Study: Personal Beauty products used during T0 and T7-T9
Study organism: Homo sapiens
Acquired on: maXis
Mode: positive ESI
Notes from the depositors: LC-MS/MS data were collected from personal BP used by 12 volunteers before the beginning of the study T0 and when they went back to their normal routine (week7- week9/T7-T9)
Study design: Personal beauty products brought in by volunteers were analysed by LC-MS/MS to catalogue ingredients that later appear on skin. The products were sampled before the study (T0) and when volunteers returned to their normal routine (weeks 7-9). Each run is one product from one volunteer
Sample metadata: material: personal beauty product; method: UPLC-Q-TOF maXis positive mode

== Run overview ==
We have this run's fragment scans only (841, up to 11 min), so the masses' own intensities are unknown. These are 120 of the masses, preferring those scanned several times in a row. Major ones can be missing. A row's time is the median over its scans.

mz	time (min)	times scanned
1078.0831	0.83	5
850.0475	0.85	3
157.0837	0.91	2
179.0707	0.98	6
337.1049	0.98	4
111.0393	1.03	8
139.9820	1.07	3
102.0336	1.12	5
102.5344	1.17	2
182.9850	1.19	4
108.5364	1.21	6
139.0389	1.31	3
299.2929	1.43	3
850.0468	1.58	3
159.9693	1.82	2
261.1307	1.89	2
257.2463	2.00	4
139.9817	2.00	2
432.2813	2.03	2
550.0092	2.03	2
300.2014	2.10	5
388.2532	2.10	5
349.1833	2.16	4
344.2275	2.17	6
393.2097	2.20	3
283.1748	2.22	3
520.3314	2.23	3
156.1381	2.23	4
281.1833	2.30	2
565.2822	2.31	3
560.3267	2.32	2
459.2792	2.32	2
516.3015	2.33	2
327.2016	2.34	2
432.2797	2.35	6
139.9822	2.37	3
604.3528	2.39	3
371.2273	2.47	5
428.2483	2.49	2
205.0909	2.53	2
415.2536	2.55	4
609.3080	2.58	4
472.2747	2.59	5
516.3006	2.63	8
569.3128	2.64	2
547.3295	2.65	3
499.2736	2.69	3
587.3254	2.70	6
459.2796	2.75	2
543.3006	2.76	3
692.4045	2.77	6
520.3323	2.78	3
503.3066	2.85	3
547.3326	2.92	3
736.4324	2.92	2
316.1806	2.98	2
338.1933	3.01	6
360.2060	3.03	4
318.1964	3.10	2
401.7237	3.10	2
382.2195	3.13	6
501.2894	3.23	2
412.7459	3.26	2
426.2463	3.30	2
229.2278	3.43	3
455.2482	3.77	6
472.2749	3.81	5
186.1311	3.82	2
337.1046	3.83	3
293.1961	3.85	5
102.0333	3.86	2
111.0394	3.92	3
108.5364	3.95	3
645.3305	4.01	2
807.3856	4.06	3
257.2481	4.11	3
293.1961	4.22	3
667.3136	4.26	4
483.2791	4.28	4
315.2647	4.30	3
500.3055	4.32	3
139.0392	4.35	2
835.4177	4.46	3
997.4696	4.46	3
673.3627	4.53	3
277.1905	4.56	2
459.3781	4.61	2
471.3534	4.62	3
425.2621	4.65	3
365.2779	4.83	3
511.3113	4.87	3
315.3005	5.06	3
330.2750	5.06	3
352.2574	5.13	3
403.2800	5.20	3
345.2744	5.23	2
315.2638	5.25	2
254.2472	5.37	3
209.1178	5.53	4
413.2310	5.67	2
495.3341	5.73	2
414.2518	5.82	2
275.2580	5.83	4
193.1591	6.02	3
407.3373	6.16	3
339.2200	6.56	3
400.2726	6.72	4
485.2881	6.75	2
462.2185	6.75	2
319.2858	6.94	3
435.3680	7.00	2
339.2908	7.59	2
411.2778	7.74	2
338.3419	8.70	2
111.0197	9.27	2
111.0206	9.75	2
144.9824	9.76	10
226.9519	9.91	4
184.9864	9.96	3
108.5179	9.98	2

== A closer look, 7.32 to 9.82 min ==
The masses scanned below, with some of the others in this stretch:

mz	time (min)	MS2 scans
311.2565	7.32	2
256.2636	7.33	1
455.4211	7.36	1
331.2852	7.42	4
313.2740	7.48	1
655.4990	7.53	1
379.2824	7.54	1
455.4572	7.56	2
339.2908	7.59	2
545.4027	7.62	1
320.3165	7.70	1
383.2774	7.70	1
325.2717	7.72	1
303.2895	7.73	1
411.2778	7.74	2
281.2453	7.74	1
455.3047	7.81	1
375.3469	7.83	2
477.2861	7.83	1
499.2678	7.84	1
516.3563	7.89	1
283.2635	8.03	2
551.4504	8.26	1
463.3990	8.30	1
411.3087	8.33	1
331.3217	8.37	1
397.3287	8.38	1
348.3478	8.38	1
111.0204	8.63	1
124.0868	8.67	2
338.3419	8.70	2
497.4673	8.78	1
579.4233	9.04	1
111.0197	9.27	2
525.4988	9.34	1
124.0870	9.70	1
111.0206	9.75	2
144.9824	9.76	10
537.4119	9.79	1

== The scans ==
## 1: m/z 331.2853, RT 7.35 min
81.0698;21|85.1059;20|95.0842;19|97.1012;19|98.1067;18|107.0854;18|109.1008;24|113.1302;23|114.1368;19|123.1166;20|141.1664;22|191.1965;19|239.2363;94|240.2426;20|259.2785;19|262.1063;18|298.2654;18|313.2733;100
Ion formula C19H39O4+; adduct and structure open.

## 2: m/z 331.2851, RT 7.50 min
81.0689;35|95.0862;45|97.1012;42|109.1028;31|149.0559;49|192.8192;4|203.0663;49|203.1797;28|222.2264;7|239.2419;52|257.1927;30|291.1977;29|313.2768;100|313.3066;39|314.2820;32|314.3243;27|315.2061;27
Ion formula C19H39O4+; adduct and structure open. Much of the strong signal is not assigned to this ion.

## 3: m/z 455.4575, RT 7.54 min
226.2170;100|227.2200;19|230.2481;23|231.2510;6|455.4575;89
Ranked ion formulas (unconfirmed): C28H59N2O2+ 0.36.

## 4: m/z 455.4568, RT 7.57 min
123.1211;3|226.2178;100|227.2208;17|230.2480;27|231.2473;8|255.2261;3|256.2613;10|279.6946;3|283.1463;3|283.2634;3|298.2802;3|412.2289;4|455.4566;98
Ranked ion formulas (unconfirmed): C28H59N2O2+ 0.18.

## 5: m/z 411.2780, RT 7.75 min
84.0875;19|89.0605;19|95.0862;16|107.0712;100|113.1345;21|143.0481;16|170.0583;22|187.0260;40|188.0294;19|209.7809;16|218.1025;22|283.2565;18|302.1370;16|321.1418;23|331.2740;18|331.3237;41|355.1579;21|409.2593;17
Ion formula probably C20H43O6S+.

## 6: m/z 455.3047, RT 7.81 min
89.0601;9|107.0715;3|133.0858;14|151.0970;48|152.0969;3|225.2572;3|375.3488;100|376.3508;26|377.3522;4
C22H47O7S+; most likely C22H46O7S as [M+H]+. No structure assigned. Likely class: Organic sulfuric acids and derivatives.
Chance of each structure for C22H46O7S [M+H]+:
- 2-[2-(2-hexadecoxyethoxy)ethoxy]ethyl hydrogen sulfate, CCCCCCCCCCCCCCCCOCCOCCOCCOS(=O)(=O)O 0.46
- other 0.54
Peaks:
- 89.0601: C4H9O2+
- 133.0858: C6H13O3+
- 151.0970: C6H15O4+
- 375.3488: C22H47O4+ (loss of SO3)

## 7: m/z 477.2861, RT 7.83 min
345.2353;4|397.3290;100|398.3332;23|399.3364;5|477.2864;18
Appears at about the same time as scan 6, and the two masses fit one molecule, C22H46O7S, as [M+H]+ there and [M+Na]+ here. So this ion is probably C22H46NaO7S+.
Peaks:
- 397.3290: C22H46NaO4+ (loss of SO3)
- 477.2864: precursor

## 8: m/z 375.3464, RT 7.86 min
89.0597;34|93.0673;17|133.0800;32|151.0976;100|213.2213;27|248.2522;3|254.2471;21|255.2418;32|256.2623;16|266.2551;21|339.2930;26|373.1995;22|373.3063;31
Ion formula probably C22H47O4+. A better scan would help confirm this.

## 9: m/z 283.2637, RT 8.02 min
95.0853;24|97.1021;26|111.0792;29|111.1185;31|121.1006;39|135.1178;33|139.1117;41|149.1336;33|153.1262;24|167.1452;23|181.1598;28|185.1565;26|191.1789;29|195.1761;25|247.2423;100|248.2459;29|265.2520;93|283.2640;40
Ion formula C18H35O2+; adduct and structure open.
Peaks:
- 95.0853: C7H11+ (loss of C11H24O2)
- 97.1021: C7H13+ (loss of C11H22O2)
- 111.0792: C7H11O+ (loss of C11H24O)
- 121.1006: C9H13+
- 135.1178: C10H15+
- 139.1117: C9H15O+ (loss of C9H20O)
- 149.1336: C11H17+
- 153.1262: C10H17O+ (loss of C8H18O)
- 181.1598: C12H21O+ (loss of C6H14O)
- 247.2423: C18H31+ (loss of 2 H2O)
- 265.2520: C18H33O+ (loss of H2O)
- 283.2640: precursor

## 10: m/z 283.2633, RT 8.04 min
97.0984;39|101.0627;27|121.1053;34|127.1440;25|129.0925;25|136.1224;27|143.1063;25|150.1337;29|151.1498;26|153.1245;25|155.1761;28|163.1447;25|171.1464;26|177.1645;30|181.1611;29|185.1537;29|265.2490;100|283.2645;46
Ion formula C18H35O2+; adduct and structure open. Much of the strong signal is not assigned to this ion.

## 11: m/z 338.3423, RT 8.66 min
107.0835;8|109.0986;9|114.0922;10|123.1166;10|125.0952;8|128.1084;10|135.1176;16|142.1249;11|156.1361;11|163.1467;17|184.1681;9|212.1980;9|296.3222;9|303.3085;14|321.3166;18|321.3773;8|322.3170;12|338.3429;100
Probably FA 22:1 amide, C22H43NO, as [M+H]+.

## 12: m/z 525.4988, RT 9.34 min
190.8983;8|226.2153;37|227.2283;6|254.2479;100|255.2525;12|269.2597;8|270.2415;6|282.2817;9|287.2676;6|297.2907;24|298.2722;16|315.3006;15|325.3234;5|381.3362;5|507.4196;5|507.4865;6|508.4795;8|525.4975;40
Ion formula probably C32H65N2O3+.
Peaks:
- 226.2153: C14H28NO+
- 254.2479: C16H32NO+
- 269.2597: C16H33N2O+
- 270.2415: C16H32NO2+
- 287.2676: C16H35N2O2+
- 297.2907: C18H37N2O+
- 298.2722: C18H36NO2+
- 315.3006: C18H39N2O2+
- 325.3234: C20H41N2O+
- 381.3362: C24H45O3+ (loss of C8H20N2)
- 507.4865: C32H63N2O2+ (loss of H2O)
- 525.4975: precursor

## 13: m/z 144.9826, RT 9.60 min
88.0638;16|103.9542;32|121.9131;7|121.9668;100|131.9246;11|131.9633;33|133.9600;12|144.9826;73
Reads as iron adduct ion (FeC3H7NO2+). A better scan would help confirm this.

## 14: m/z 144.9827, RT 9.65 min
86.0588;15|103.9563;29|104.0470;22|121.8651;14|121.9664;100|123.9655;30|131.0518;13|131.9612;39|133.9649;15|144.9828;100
Reads as inorganic or metal-containing ion.

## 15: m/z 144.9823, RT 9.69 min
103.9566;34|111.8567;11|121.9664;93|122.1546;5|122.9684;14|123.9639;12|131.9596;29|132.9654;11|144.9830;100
Reads as inorganic or metal-containing ion.

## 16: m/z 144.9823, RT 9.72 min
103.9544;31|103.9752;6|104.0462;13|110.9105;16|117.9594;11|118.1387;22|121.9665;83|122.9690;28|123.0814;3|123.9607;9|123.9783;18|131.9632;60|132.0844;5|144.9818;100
Reads as inorganic or metal-containing ion.

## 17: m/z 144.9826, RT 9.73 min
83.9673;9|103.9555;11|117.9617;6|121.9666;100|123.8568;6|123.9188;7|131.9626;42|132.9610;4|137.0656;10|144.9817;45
Reads as inorganic or metal-containing ion.

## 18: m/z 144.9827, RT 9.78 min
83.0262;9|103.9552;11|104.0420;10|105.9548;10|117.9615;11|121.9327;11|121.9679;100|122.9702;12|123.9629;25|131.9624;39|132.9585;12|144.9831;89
Reads as inorganic or metal-containing ion.

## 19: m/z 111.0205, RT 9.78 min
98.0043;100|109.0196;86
Ion formula probably C2H8O3P+. A better scan would help confirm this. Much of the strong signal is not assigned to this ion.

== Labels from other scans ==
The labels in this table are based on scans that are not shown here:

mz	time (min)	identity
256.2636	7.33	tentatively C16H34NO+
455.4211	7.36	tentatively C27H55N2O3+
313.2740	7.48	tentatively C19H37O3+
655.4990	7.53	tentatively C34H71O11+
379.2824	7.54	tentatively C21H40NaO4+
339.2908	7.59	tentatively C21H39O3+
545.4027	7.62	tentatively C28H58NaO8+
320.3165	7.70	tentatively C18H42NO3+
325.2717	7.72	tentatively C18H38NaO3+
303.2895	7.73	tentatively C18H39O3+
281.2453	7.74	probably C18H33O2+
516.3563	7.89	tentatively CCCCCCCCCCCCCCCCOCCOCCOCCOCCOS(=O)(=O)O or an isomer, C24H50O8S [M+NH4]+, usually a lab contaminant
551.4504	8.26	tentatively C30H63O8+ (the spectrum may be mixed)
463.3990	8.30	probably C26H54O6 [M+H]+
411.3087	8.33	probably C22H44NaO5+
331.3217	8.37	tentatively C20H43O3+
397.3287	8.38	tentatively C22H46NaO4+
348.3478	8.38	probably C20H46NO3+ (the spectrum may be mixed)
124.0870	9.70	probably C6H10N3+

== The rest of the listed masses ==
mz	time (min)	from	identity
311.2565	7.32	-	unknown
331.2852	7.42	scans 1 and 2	probably C19H39O4+
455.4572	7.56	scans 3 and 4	unknown
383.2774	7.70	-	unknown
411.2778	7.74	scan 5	tentatively C20H43O6S+
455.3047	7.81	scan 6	probably C22H46O7S [M+H]+
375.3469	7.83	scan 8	tentatively C22H47O4+
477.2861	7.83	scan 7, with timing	probably [M+Na]+ of the molecule that gives 455.3047 (C22H46O7S)
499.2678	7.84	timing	probably [M+2Na-H]+ of the molecule that gives 455.3047 (C22H46O7S)
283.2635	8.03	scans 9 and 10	C18H35O2+
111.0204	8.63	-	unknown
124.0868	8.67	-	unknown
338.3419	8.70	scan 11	likely FA 22:1 amide, C22H43NO [M+H]+, usually a lab contaminant
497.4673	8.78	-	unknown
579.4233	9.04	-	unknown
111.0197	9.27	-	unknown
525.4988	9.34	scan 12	tentatively C32H65N2O3+
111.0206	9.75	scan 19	tentatively C2H8O3P+ (the spectrum may be mixed)
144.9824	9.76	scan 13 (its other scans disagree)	probably an iron adduct ion
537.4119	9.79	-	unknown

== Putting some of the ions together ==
- At 7.81 min, 3 masses probably come from one molecule, C22H46O7S: 455.3047 [M+H]+, 477.2861 [M+Na]+ and 499.2678 [M+2Na-H]+.